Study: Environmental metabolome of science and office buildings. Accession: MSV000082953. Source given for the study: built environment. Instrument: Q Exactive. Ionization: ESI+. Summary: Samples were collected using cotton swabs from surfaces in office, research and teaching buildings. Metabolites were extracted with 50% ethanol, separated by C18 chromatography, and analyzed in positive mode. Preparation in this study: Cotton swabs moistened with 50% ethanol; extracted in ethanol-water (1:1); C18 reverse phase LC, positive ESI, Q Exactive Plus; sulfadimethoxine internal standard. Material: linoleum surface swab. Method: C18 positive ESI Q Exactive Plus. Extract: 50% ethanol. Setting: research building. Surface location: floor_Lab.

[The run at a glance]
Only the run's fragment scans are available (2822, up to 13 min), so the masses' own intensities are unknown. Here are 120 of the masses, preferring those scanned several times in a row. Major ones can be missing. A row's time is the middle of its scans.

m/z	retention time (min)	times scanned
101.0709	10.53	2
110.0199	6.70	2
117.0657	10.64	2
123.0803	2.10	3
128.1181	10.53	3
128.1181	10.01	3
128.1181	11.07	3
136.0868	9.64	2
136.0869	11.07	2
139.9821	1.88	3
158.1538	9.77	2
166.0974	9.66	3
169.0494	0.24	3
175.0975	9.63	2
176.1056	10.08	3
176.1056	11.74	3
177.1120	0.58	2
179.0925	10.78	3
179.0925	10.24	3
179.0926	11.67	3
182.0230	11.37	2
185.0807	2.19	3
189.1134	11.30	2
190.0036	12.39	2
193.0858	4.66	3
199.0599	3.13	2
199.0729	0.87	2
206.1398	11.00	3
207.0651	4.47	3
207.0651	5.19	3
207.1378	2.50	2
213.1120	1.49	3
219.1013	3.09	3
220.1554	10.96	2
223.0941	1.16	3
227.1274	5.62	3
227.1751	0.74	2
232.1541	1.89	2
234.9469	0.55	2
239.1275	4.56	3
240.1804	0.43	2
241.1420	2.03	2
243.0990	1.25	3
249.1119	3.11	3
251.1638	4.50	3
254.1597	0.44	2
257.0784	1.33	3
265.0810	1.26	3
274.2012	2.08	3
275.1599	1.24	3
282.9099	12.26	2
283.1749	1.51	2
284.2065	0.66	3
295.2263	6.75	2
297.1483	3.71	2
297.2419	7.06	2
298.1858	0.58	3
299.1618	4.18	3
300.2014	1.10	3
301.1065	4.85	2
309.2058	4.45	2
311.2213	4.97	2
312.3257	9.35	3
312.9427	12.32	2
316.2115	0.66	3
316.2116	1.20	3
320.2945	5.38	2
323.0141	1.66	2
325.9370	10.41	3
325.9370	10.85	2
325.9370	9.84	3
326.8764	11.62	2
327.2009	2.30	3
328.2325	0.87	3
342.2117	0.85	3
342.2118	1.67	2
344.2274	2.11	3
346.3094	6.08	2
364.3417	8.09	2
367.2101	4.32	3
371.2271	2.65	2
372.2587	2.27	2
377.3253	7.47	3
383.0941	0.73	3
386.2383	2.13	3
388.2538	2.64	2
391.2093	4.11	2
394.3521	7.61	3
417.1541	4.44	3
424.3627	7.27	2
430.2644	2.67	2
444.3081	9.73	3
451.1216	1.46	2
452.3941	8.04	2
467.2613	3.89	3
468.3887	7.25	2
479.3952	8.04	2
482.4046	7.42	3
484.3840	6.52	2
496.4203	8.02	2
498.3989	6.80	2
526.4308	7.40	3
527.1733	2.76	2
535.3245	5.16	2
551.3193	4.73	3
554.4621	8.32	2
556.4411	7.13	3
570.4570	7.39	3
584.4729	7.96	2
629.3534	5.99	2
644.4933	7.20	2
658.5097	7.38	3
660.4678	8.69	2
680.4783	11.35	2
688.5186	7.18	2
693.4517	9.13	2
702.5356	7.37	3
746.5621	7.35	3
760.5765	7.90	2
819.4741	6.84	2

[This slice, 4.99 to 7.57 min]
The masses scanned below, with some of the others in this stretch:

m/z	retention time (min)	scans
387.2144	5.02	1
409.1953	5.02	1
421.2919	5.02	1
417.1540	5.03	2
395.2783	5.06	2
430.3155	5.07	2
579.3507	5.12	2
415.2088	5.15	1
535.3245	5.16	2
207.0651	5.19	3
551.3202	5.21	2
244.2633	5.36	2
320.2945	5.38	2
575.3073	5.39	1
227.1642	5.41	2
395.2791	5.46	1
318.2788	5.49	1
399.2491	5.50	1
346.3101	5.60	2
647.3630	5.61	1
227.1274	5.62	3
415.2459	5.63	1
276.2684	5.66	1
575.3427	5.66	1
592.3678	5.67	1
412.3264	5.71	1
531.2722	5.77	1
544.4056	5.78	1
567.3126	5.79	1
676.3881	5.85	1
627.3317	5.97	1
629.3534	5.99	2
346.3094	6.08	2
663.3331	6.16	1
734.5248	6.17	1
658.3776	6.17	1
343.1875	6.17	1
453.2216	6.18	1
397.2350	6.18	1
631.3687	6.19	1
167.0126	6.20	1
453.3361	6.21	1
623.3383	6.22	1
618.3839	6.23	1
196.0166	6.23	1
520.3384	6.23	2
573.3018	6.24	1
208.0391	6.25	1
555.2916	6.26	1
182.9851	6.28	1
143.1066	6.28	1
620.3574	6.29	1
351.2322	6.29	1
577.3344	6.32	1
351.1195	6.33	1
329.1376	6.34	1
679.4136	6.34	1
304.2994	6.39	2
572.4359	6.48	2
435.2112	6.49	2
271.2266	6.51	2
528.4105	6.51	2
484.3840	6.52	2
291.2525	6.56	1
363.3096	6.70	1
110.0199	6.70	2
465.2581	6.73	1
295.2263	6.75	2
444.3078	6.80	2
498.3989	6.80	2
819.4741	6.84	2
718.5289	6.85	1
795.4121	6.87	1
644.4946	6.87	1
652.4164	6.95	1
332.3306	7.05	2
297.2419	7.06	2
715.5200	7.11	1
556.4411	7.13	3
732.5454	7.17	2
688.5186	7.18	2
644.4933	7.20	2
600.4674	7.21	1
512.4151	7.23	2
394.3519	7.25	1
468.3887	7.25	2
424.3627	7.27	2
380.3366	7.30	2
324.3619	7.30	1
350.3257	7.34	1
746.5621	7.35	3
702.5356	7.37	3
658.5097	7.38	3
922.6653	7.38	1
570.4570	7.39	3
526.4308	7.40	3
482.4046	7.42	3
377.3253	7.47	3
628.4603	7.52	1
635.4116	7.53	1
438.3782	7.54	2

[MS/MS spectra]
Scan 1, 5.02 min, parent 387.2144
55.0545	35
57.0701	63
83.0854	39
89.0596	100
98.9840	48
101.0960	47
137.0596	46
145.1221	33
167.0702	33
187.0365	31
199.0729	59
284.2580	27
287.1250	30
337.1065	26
Tentative composition C16H36O8P+.
Peak assignments: 55.0545 = C4H7+ | 57.0701 = C4H9+ | 83.0854 = C6H11+ | 89.0596 = C4H9O2+ | 98.9840 = H4O4P+ | 101.0960 = C6H13O+ | 137.0596 = C8H9O2+ | 145.1221 = C8H17O2+ | 167.0702 = C9H11O3+ | 187.0365 = C4H12O6P+ | 199.0729 = C6H16O5P+ | 287.1250 = C10H24O7P+
Candidates for C16H35O8P [M+H]+, with the chance of each: bis[2-(2-butoxyethoxy)ethyl] hydrogen phosphate, CCCCOCCOCCOP(=O)(O)OCCOCCOCCCC: 34% | CCCCOCCOP(=O)(OCCOCCO)OCCOCCCC (in silico): 4% | other: 62%

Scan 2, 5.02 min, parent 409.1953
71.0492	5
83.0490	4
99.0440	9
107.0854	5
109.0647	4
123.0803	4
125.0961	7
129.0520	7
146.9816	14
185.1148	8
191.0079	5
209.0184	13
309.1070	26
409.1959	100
Likely formula C16H35O8P ([M+Na]+, ion C16H35NaO8P+). Class: Organic phosphoric acids and derivatives. This scan alone may not settle the call.
Peak assignments: 71.0492 = C4H7O+ | 83.0490 = C5H7O+ | 99.0440 = C5H7O2+ | 107.0854 = C8H11+ | 109.0647 = C7H9O+ | 123.0803 = C8H11O+ | 125.0961 = C8H13O+ | 129.0520 = C4H10NaO3+ | 146.9816 = C2H5NaO4P+ | 185.1148 = C8H18NaO3+ | 191.0079 = C4H9NaO5P+ | 209.0184 = C4H11NaO6P+ | 309.1070 = C10H23NaO7P+ | 409.1959 = C16H35NaO8P+ precursor
Candidates for C16H35O8P [M+Na]+, with the chance of each: CCCCOCCOP(=O)(OCCOCCO)OCCOCCCC (in silico): 12% | other: 88%

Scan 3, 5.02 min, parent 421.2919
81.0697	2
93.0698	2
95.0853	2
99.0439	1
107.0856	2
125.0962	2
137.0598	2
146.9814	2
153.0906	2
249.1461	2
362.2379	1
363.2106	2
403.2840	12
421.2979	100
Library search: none. No formula scored well. Low-mass fragments fit 137.0598 C8H9O2+, 125.0962 C8H13O+, 107.0856 C8H11+, 99.0439 C5H7O2+, 95.0853 C7H11+, 93.0698 C7H9+, 81.0697 C6H9+.

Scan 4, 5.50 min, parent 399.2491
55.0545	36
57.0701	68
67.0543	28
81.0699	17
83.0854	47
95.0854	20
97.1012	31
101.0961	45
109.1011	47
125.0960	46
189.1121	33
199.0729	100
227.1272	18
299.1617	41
[M+H]+ of C18H39O7P; best candidate, uncertain: Tri(butoxyethyl)phosphate, CCCCOCCOP(=O)(OCCOCCCC)OCCOCCCC.
Peak assignments: 55.0545 = C4H7+ | 57.0701 = C4H9+ | 67.0543 = C5H7+ | 81.0699 = C6H9+ | 83.0854 = C6H11+ | 95.0854 = C7H11+ | 97.1012 = C7H13+ | 101.0961 = C6H13O+ | 109.1011 = C8H13+ | 125.0960 = C8H13O+ | 189.1121 = C9H17O4+ | 199.0729 = C6H16O5P+ | 299.1617 = C12H28O6P+
Candidates for C18H39O7P [M+H]+, with the chance of each: Tri(butoxyethyl)phosphate, CCCCOCCOP(=O)(OCCOCCCC)OCCOCCCC: 65% | tris[2-(2-methylpropoxy)ethyl] phosphate, CC(C)COCCOP(=O)(OCCOCC(C)C)OCCOCC(C)C: 3% | tris(2-butan-2-yloxyethyl) phosphate, CCC(C)OCCOP(=O)(OCCOC(C)CC)OCCOC(C)CC: 3% | other: 29%

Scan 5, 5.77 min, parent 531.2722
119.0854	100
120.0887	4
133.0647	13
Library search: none. Formula candidates: C25H43N2O8S+, score 0.25. Low-mass fragments fit 119.0854 C9H11+.

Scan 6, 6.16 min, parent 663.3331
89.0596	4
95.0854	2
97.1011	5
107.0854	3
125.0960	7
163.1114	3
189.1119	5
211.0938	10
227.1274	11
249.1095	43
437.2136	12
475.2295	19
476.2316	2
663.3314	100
Tentative composition C33H52NaO12+. This ion alone may not settle the call.
Peak assignments: 89.0596 = C4H9O2+ | 95.0854 = C7H11+ | 97.1011 = C7H13+ | 107.0854 = C8H11+ | 125.0960 = C8H13O+ | 163.1114 = C11H15O+ | 189.1119 = C9H17O4+ | 211.0938 = C9H16NaO4+ | 227.1274 = C12H19O4+ | 249.1095 = C12H18NaO4+ | 437.2136 = C21H34NaO8+ | 475.2295 = C24H36NaO8+ | 663.3314 = C33H52NaO12+ precursor

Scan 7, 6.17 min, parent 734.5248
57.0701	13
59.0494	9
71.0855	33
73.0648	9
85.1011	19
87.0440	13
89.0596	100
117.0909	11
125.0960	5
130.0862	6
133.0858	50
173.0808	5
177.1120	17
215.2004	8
Tentatively CCCCCCCCCOCCOCCOCCOCCOCCOCCOCCOCCOCCOCCOCCOCCOCCO or a related isomer (C35H72O14, [M+NH4]+). Class: Organooxygen compounds.
Peak assignments: 57.0701 = C4H9+ | 59.0494 = C3H7O+ | 71.0855 = C5H11+ | 73.0648 = C4H9O+ | 85.1011 = C6H13+ | 87.0440 = C4H7O2+ | 89.0596 = C4H9O2+ | 117.0909 = C6H13O2+ | 125.0960 = C8H13O+ | 133.0858 = C6H13O3+ | 173.0808 = C8H13O4+ | 177.1120 = C8H17O4+ | 215.2004 = C13H27O2+
Candidates for C35H72O14 [M+NH4]+, with the chance of each: CCCCCCCCCOCCOCCOCCOCCOCCOCCOCCOCCOCCOCCOCCOCCOCCO: 40% | other: 60%

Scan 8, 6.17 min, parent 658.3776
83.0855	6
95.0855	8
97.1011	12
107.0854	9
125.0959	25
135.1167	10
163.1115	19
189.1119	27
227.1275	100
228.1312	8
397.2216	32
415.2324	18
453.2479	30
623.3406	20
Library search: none. Formula candidates: C33H56NO12+, score 0.23. Losses from the precursor: H2O + NH3 to 623.3406. Low-mass fragments fit 163.1115 C11H15O+, 135.1167 C10H15+, 125.0959 C8H13O+, 107.0854 C8H11+, 97.1011 C7H13+, 95.0855 C7H11+, 83.0855 C6H11+.

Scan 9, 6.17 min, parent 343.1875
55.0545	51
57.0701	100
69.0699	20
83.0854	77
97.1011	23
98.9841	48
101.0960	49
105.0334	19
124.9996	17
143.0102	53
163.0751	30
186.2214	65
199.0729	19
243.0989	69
Tentatively bis(2-butoxyethyl) 2-hydroxyethyl phosphate, CCCCOCCOP(=O)(OCCO)OCCOCCCC or a related isomer (C14H31O7P, [M+H]+). Class: Organic phosphoric acids and derivatives.
Peak assignments: 55.0545 = C4H7+ | 57.0701 = C4H9+ | 69.0699 = C5H9+ | 83.0854 = C6H11+ | 97.1011 = C7H13+ | 98.9841 = H4O4P+ | 101.0960 = C6H13O+ | 105.0334 = C7H5O+ | 124.9996 = C2H6O4P+ | 143.0102 = C2H8O5P+ | 163.0751 = C10H11O2+ | 199.0729 = C6H16O5P+ | 243.0989 = C8H20O6P+
Candidates for C14H31O7P [M+H]+, with the chance of each: bis(2-butoxyethyl) 2-hydroxyethyl phosphate, CCCCOCCOP(=O)(OCCO)OCCOCCCC: 14% | CCCCOCCOCCOP(=O)(O)OCCOCCCC (in silico): 5% | other: 81%

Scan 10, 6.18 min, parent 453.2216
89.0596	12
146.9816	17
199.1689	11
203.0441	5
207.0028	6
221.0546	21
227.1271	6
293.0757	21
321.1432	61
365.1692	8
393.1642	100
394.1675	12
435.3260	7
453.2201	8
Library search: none. Formula candidates: C18H39NaO9P+, score 0.15. Low-mass fragments fit 89.0596 C4H9O2+.

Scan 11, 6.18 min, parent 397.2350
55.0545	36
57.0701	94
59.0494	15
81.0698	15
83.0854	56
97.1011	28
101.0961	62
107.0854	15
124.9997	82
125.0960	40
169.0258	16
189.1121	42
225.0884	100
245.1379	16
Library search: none. Formula candidates: C18H38O7P+, score 0.43. Low-mass fragments fit 125.0960 C8H13O+, 107.0854 C8H11+, 101.0961 C6H13O+, 97.1011 C7H13+, 83.0854 C6H11+, 81.0698 C6H9+, 59.0494 C3H7O+, 57.0701 C4H9+, 55.0545 C4H7+.

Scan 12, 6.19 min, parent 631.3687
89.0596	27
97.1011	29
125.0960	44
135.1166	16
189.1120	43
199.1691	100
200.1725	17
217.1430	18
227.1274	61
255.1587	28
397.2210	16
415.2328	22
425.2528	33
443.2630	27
Tentative composition C32H55O12+.
Peak assignments: 89.0596 = C4H9O2+ | 97.1011 = C7H13+ | 125.0960 = C8H13O+ | 135.1166 = C10H15+ | 189.1120 = C9H17O4+ | 199.1691 = C12H23O2+ | 217.1430 = C11H21O4+ | 227.1274 = C12H19O4+ | 255.1587 = C14H23O4+ | 397.2210 = C21H33O7+ | 415.2328 = C21H35O8+ | 425.2528 = C23H37O7+ | 443.2630 = C23H39O8+

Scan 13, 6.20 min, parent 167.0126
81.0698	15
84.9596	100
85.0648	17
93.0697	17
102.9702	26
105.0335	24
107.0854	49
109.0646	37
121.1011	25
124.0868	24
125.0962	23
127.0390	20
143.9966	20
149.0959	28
Probably not a sample metabolite as such: calcium adduct ion, CaC5H7N2O2+. This scan alone may not settle the call.

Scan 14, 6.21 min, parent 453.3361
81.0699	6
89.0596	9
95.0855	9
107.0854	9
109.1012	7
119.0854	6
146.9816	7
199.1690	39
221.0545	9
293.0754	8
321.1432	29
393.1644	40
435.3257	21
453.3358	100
Tentative composition C30H45O3+.
Peak assignments: 81.0699 = C6H9+ | 95.0855 = C7H11+ | 107.0854 = C8H11+ | 109.1012 = C8H13+ | 119.0854 = C9H11+ | 199.1690 = C12H23O2+ | 435.3257 = C30H43O2+ (loss of H2O) | 453.3358 = C30H45O3+ precursor

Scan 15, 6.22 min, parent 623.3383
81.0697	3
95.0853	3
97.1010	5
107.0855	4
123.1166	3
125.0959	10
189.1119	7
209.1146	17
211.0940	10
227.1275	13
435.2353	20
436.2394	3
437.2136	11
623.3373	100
Likely formula C31H52O11 ([M+Na]+, ion C31H52NaO11+).
Peak assignments: 81.0697 = C6H9+ | 95.0853 = C7H11+ | 97.1010 = C7H13+ | 107.0855 = C8H11+ | 123.1166 = C9H15+ | 125.0959 = C8H13O+ | 189.1119 = C9H17O4+ | 209.1146 = C10H18NaO3+ | 211.0940 = C9H16NaO4+ | 227.1275 = C12H19O4+ | 435.2353 = C22H36NaO7+ | 437.2136 = C21H34NaO8+ | 623.3373 = C31H52NaO11+ precursor

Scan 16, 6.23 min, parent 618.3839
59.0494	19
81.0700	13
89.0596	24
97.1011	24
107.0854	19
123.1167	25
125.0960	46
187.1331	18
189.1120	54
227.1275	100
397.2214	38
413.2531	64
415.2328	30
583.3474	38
Elutes with scan 15, and together they fit one molecule, C31H52O11, as [M+Na]+ there and [M+NH4]+ here. That would make the ion C31H56NO11+.
Peak assignments: 59.0494 = C3H7O+ | 81.0700 = C6H9+ | 89.0596 = C4H9O2+ | 97.1011 = C7H13+ | 107.0854 = C8H11+ | 123.1167 = C9H15+ | 125.0960 = C8H13O+ | 187.1331 = C10H19O3+ | 189.1120 = C9H17O4+ | 227.1275 = C12H19O4+ | 397.2214 = C21H33O7+ | 413.2531 = C22H37O7+ | 415.2328 = C21H35O8+ | 583.3474 = C31H51O10+ (loss of H2O + NH3)

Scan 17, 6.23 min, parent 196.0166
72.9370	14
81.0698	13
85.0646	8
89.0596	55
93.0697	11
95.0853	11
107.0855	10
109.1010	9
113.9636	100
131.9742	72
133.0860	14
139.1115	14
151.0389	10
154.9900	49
Probably not a sample metabolite as such: iron adduct ion, FeC6H10N3O+.

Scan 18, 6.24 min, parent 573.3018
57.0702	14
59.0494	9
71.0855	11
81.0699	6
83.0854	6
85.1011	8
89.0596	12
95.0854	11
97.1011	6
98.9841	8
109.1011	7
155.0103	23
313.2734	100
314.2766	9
A weak lead: LPI 16:0, C25H49O12P, [M+H]+. This scan alone may not settle the call.
Peak assignments: 57.0702 = C4H9+ | 59.0494 = C3H7O+ | 71.0855 = C5H11+ | 81.0699 = C6H9+ | 83.0854 = C6H11+ | 85.1011 = C6H13+ | 89.0596 = C4H9O2+ | 95.0854 = C7H11+ | 97.1011 = C7H13+ | 98.9841 = H4O4P+ | 109.1011 = C8H13+ | 155.0103 = C3H8O5P+ | 313.2734 = C19H37O3+

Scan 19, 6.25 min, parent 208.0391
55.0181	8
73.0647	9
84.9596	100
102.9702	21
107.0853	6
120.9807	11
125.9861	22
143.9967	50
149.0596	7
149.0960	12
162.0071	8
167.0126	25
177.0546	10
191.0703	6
Probably not a sample metabolite as such: calcium adduct ion, CaC7H10N3O2+.

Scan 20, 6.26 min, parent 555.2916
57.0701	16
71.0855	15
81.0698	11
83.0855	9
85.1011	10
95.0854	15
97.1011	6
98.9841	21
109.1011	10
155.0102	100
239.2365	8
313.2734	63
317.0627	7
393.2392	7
Appears at about the same time as scan 18, and together they fit one molecule, C25H49O12P, as [M+H]+ there and [M+H-H2O]+ here. Likely the lipid LPI 16:0 (C25H49O12P, [M+H-H2O]+).
Peak assignments: 57.0701 = C4H9+ | 71.0855 = C5H11+ | 81.0698 = C6H9+ | 83.0855 = C6H11+ | 85.1011 = C6H13+ | 95.0854 = C7H11+ | 97.1011 = C7H13+ | 98.9841 = H4O4P+ | 109.1011 = C8H13+ | 155.0102 = C3H8O5P+ | 239.2365 = C16H31O+ | 313.2734 = C19H37O3+ | 317.0627 = C9H18O10P+ | 393.2392 = C19H38O6P+

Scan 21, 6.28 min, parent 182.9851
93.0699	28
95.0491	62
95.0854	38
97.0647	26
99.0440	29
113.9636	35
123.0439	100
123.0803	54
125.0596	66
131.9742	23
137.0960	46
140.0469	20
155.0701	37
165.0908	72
Likely inorganic or metal-containing ion. This scan alone may not settle the call.

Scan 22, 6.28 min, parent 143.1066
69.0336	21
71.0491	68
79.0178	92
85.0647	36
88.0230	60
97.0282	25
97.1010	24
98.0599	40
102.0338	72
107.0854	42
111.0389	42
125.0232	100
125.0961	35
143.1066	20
Likely formula C8H14O2 ([M+H]+, ion C8H15O2+).

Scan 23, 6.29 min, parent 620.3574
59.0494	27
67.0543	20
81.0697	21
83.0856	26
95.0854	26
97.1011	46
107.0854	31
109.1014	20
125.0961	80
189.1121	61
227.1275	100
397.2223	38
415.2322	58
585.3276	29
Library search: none. No formula scored well. Low-mass fragments fit 125.0961 C8H13O+, 109.1014 C8H13+, 107.0854 C8H11+, 97.1011 C7H13+, 95.0854 C7H11+, 83.0856 C6H11+, 81.0697 C6H9+, 67.0543 C5H7+, 59.0494 C3H7O+.

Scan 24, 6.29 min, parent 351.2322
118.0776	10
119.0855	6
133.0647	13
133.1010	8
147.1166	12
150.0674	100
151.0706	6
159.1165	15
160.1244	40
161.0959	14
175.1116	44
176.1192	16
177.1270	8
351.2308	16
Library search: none. Formula candidates: C24H31O2+, score 0.65. Assuming C24H31O2+: fragment formulas: 177.1270 C12H17O+, 175.1116 C12H15O+, 161.0959 C11H13O+, 159.1165 C12H15+, 147.1166 C11H15+, 133.1010 C10H13+, 133.0647 C9H9O+, 119.0855 C9H11+.

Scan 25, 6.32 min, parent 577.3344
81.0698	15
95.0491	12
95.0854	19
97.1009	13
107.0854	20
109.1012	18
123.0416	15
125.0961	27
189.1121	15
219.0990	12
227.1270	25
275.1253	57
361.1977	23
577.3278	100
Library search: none. Formula candidates: C30H50NaO9+, score 0.33. Low-mass fragments fit 125.0961 C8H13O+, 109.1012 C8H13+, 107.0854 C8H11+, 97.1009 C7H13+, 95.0854 C7H11+, 95.0491 C6H7O+, 81.0698 C6H9+.

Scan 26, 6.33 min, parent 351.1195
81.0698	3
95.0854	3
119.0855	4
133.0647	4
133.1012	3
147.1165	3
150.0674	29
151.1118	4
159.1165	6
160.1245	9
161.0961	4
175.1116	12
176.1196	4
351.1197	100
[M+Na]+ of C19H20O5; best candidate, uncertain: 2-(2-benzoyloxyethoxy)ethyl 4-methylbenzoate, Cc1ccc(C(=O)OCCOCCOC(=O)c2ccccc2)cc1. Class: Benzene and substituted derivatives. This ion alone may not settle the call.
Peak assignments: 81.0698 = C6H9+ | 95.0854 = C7H11+ | 119.0855 = C9H11+ | 133.0647 = C9H9O+ | 133.1012 = C10H13+ | 147.1165 = C11H15+ | 150.0674 = C9H10O2+• | 151.1118 = C10H15O+ | 159.1165 = C12H15+ | 160.1245 = C12H16+• | 161.0961 = C11H13O+ | 175.1116 = C12H15O+ | 176.1196 = C12H16O+• | 351.1197 = C19H20NaO5+ precursor

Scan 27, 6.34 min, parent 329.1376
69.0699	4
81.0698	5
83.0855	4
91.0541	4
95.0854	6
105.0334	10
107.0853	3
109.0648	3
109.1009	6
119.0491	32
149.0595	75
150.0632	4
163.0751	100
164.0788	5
Elutes with scan 26, and together they fit one molecule, C19H20O5, as [M+Na]+ there and [M+H]+ here. [M+H]+ of C19H20O5; best candidate, uncertain: 2-(2-benzoyloxyethoxy)ethyl 4-methylbenzoate, Cc1ccc(C(=O)OCCOCCOC(=O)c2ccccc2)cc1. Class: Benzene and substituted derivatives.
Peak assignments: 69.0699 = C5H9+ | 81.0698 = C6H9+ | 91.0541 = C7H7+ | 95.0854 = C7H11+ | 105.0334 = C7H5O+ | 109.1009 = C8H13+ | 119.0491 = C8H7O+ | 149.0595 = C9H9O2+ | 163.0751 = C10H11O2+
Candidates for C19H20O5 [M+H]+, with the chance of each: 2-(2-benzoyloxyethoxy)ethyl 4-methylbenzoate, Cc1ccc(C(=O)OCCOCCOC(=O)c2ccccc2)cc1: 59% | other: 41%

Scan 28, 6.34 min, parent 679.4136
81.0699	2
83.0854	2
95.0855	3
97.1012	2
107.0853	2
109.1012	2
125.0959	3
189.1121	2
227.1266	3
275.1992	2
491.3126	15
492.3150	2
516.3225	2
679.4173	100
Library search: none. No formula scored well. Low-mass fragments fit 125.0959 C8H13O+, 109.1012 C8H13+, 107.0853 C8H11+, 97.1012 C7H13+, 95.0855 C7H11+, 83.0854 C6H11+, 81.0699 C6H9+.

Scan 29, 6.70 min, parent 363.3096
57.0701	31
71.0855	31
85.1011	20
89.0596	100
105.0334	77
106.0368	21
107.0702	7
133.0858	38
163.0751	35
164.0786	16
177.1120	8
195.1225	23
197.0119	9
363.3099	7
Tentatively 3,6,9,12-Tetraoxatetracosan-1-ol, CCCCCCCCCCCCOCCOCCOCCOCCO or a related isomer (C20H42O5, [M+H]+).
Peak assignments: 57.0701 = C4H9+ | 71.0855 = C5H11+ | 85.1011 = C6H13+ | 107.0702 = C4H11O3+ | 195.1225 = C8H19O5+ | 363.3099 = C20H43O5+ precursor

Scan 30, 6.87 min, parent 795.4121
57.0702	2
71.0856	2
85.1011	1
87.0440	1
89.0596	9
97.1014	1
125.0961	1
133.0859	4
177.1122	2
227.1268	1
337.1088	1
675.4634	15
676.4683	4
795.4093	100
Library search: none. No formula scored well. Low-mass fragments fit 133.0859 C6H13O3+, 125.0961 C8H13O+, 97.1014 C7H13+, 89.0596 C4H9O2+, 87.0440 C4H7O2+, 85.1011 C6H13+, 71.0856 C5H11+, 57.0702 C4H9+.

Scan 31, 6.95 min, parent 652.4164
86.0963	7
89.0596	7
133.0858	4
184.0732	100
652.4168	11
Tentative composition C32H63NO10P+. Class: Glycerophospholipids. This scan alone may not settle the call.
Peak assignments: 86.0963 = C5H12N+ | 89.0596 = C4H9O2+ | 184.0732 = C5H15NO4P+ | 652.4168 = C32H63NO10P+ precursor

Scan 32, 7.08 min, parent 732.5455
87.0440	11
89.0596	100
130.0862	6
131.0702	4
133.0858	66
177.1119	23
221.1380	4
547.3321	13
Tentatively CCCCCCCCCCCCOCCOCCOCCOCCOCCOCCOCCOCCOCCOCCOCCOCCO or a related isomer (C36H74O13, [M+NH4]+). Class: Organooxygen compounds.
Peak assignments: 87.0440 = C4H7O2+ | 89.0596 = C4H9O2+ | 133.0858 = C6H13O3+ | 177.1119 = C8H17O4+ | 547.3321 = C24H51O13+

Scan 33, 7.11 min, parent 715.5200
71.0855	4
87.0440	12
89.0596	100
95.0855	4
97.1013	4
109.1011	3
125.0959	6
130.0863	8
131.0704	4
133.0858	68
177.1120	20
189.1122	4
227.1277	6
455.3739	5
Appears at about the same time as scan 32, and together they fit one molecule, C36H74O13, as [M+NH4]+ there and [M+H]+ here. The ion is then C36H75O13+.
Peak assignments: 87.0440 = C4H7O2+ | 89.0596 = C4H9O2+ | 97.1013 = C7H13+ | 125.0959 = C8H13O+ | 133.0858 = C6H13O3+ | 177.1120 = C8H17O4+ | 189.1122 = C9H17O4+ | 227.1277 = C12H19O4+

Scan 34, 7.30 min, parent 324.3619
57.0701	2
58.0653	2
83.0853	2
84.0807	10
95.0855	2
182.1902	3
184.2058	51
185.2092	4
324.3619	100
Likely formula C22H46N ([M]+, ion C22H46N+).
Peak assignments: 58.0653 = C3H8N+ | 84.0807 = C5H10N+ | 182.1902 = C12H24N+ | 184.2058 = C12H26N+ | 324.3619 = C22H46N+ precursor
Candidates for C22H46N [M]+, with the chance of each: CCCCCCCCC=C[N+](C)(C)CCCCCCCCCC (in silico): 10% | other: 90%

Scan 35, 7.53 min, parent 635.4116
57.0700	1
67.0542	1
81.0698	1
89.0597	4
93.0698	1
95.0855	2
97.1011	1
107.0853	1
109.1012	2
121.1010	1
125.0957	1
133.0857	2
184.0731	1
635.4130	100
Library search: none. Formula candidates: C31H59N2O11+, score 0.29; C34H60NaO9+, score 0.09. Low-mass fragments fit 133.0857 C6H13O3+, 125.0957 C8H13O+, 121.1010 C9H13+, 109.1012 C8H13+, 107.0853 C8H11+, 97.1011 C7H13+, 95.0855 C7H11+, 93.0698 C7H9+, 89.0597 C4H9O2+, 81.0698 C6H9+, 67.0542 C5H7+, 57.0700 C4H9+.

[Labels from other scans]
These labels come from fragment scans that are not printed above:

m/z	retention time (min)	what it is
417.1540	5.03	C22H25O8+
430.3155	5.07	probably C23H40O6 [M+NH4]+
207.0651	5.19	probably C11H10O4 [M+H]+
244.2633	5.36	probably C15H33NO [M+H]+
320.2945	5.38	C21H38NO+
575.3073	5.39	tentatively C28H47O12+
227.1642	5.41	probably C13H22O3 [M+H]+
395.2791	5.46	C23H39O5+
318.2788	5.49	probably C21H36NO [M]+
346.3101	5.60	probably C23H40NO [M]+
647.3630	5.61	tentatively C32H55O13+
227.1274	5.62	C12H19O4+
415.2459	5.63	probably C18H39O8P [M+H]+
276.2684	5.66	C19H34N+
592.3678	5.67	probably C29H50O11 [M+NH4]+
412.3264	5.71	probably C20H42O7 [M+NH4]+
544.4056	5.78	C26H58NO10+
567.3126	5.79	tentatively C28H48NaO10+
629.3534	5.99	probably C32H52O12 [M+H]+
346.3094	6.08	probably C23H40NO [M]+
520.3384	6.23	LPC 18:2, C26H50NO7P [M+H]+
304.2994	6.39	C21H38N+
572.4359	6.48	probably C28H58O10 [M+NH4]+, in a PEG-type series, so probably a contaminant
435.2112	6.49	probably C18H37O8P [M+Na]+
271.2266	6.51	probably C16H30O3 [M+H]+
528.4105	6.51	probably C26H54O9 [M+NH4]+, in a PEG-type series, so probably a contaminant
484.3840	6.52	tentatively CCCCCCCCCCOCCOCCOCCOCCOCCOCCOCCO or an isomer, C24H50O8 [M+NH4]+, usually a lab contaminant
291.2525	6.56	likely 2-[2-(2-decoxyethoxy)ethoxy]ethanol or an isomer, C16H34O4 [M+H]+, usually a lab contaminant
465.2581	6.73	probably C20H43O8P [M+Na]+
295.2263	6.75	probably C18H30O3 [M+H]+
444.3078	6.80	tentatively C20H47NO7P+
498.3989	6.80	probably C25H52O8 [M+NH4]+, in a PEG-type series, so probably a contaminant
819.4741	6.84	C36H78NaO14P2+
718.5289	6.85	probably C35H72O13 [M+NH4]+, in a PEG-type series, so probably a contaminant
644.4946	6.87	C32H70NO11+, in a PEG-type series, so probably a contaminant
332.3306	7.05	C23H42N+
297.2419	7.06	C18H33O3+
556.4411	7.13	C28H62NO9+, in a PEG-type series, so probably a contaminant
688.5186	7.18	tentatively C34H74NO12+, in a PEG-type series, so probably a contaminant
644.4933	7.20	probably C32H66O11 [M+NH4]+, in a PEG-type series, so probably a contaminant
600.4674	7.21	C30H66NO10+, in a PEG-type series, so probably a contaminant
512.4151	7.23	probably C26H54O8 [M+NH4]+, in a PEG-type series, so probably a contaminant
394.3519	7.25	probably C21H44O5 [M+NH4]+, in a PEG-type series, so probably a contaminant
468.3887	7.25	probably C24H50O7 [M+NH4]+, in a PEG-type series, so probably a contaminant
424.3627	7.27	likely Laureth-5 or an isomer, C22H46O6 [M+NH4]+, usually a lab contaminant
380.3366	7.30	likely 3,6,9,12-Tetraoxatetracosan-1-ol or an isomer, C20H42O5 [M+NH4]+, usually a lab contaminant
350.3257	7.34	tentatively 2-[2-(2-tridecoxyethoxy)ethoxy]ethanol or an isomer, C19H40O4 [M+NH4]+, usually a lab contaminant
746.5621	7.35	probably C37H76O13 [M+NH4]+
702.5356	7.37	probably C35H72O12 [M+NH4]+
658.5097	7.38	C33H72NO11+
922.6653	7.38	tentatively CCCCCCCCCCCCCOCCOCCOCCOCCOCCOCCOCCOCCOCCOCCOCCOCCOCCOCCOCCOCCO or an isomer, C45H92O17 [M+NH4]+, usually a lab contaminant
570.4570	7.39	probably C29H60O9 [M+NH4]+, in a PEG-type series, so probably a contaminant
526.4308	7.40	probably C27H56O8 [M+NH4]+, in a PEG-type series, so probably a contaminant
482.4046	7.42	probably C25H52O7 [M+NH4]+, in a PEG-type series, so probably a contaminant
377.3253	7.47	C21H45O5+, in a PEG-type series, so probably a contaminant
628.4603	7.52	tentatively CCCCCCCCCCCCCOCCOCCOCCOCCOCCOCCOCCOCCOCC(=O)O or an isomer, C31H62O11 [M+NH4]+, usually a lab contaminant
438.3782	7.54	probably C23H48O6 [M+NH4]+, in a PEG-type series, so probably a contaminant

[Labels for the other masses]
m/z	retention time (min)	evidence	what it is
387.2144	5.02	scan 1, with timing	probably [M+H]+ of the molecule that gives 409.1953 (C16H35O8P)
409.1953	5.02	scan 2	probably C16H35O8P [M+Na]+
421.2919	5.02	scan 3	unassigned
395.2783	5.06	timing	probably [M+H-H2O]+ of the molecule that gives 430.3155 (C23H40O6)
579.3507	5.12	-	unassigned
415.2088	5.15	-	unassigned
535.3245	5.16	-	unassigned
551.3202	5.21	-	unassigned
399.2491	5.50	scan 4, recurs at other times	tentatively Tri(butoxyethyl)phosphate, C18H39O7P [M+H]+, usually a lab contaminant (perhaps background, or a peak's tail)
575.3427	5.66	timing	probably [M+H]+ of the molecule that gives 592.3678 (C29H50O11)
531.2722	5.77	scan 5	unassigned
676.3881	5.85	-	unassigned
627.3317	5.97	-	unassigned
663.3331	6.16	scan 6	tentatively C33H52NaO12+
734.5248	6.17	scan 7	tentatively CCCCCCCCCOCCOCCOCCOCCOCCOCCOCCOCCOCCOCCOCCOCCOCCO or an isomer, C35H72O14 [M+NH4]+, usually a lab contaminant
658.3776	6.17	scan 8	unassigned
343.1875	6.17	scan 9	tentatively bis(2-butoxyethyl) 2-hydroxyethyl phosphate or an isomer, C14H31O7P [M+H]+, usually a lab contaminant
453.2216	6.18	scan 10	unassigned
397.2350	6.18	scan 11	unassigned
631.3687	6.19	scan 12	tentatively C32H55O12+
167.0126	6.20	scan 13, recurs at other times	probably a calcium adduct ion (perhaps background, or a peak's tail)
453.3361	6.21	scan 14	tentatively C30H45O3+
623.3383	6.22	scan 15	probably C31H52O11 [M+Na]+
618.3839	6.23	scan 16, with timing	probably [M+NH4]+ of the molecule that gives 623.3383 (C31H52O11)
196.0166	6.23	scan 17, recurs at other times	probably an iron adduct ion (perhaps background, or a peak's tail)
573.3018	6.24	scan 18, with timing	probably [M+H]+ of the molecule that gives 555.2916 (likely LPI 16:0)
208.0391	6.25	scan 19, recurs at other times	probably a calcium adduct ion (perhaps background, or a peak's tail)
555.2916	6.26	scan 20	likely LPI 16:0, C25H49O12P [M+H-H2O]+
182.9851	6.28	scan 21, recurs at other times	probably an inorganic or metal-containing ion (perhaps background, or a peak's tail)
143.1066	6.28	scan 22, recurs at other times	probably C8H14O2 [M+H]+ (perhaps background, or a peak's tail)
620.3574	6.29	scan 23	unassigned
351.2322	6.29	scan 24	unassigned
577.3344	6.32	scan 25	unassigned
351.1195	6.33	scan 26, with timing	probably [M+Na]+ of the molecule that gives 329.1376 (tentatively 2-(2-benzoyloxyethoxy)ethyl 4-methylbenzoate), usually a lab contaminant
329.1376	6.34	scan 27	tentatively 2-(2-benzoyloxyethoxy)ethyl 4-methylbenzoate, C19H20O5 [M+H]+, usually a lab contaminant
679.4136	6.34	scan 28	unassigned
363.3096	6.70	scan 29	tentatively 3,6,9,12-Tetraoxatetracosan-1-ol or an isomer, C20H42O5 [M+H]+, usually a lab contaminant
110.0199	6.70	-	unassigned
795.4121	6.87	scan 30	unassigned
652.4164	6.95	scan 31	tentatively C32H63NO10P+
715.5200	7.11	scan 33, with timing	probably [M+H]+ of the molecule that gives 732.5454 (C36H74O13), usually a lab contaminant
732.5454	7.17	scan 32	tentatively CCCCCCCCCCCCOCCOCCOCCOCCOCCOCCOCCOCCOCCOCCOCCOCCO or an isomer, C36H74O13 [M+NH4]+, usually a lab contaminant
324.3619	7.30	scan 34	probably C22H46N [M]+
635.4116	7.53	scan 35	unassigned

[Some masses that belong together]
- At 5.02 min, 2 masses probably come from one molecule, C16H35O8P: 409.1953 [M+Na]+ and 387.2144 [M+H]+.
- At 5.07 min, 2 masses probably come from one molecule, C23H40O6: 430.3155 [M+NH4]+ and 395.2783 [M+H-H2O]+.
- At 5.67 min, 2 masses probably come from one molecule, C29H50O11: 592.3678 [M+NH4]+ and 575.3427 [M+H]+.
- At 6.22 min, 2 masses probably come from one molecule, C31H52O11: 623.3383 [M+Na]+ and 618.3839 [M+NH4]+.
- At 6.26 min, 2 masses probably come from one molecule, likely LPI 16:0 (C25H49O12P): 555.2916 [M+H-H2O]+ and 573.3018 [M+H]+.
- At 6.34 min, 2 masses probably come from one molecule, tentatively 2-(2-benzoyloxyethoxy)ethyl 4-methylbenzoate (C19H20O5), usually a lab contaminant: 329.1376 [M+H]+ and 351.1195 [M+Na]+.
- At 7.17 min, 2 masses probably come from one molecule, tentatively CCCCCCCCCCCCOCCOCCOCCOCCOCCOCCOCCOCCOCCOCCOCCOCCO or an isomer (C36H74O13), usually a lab contaminant: 732.5454 [M+NH4]+ and 715.5200 [M+H]+.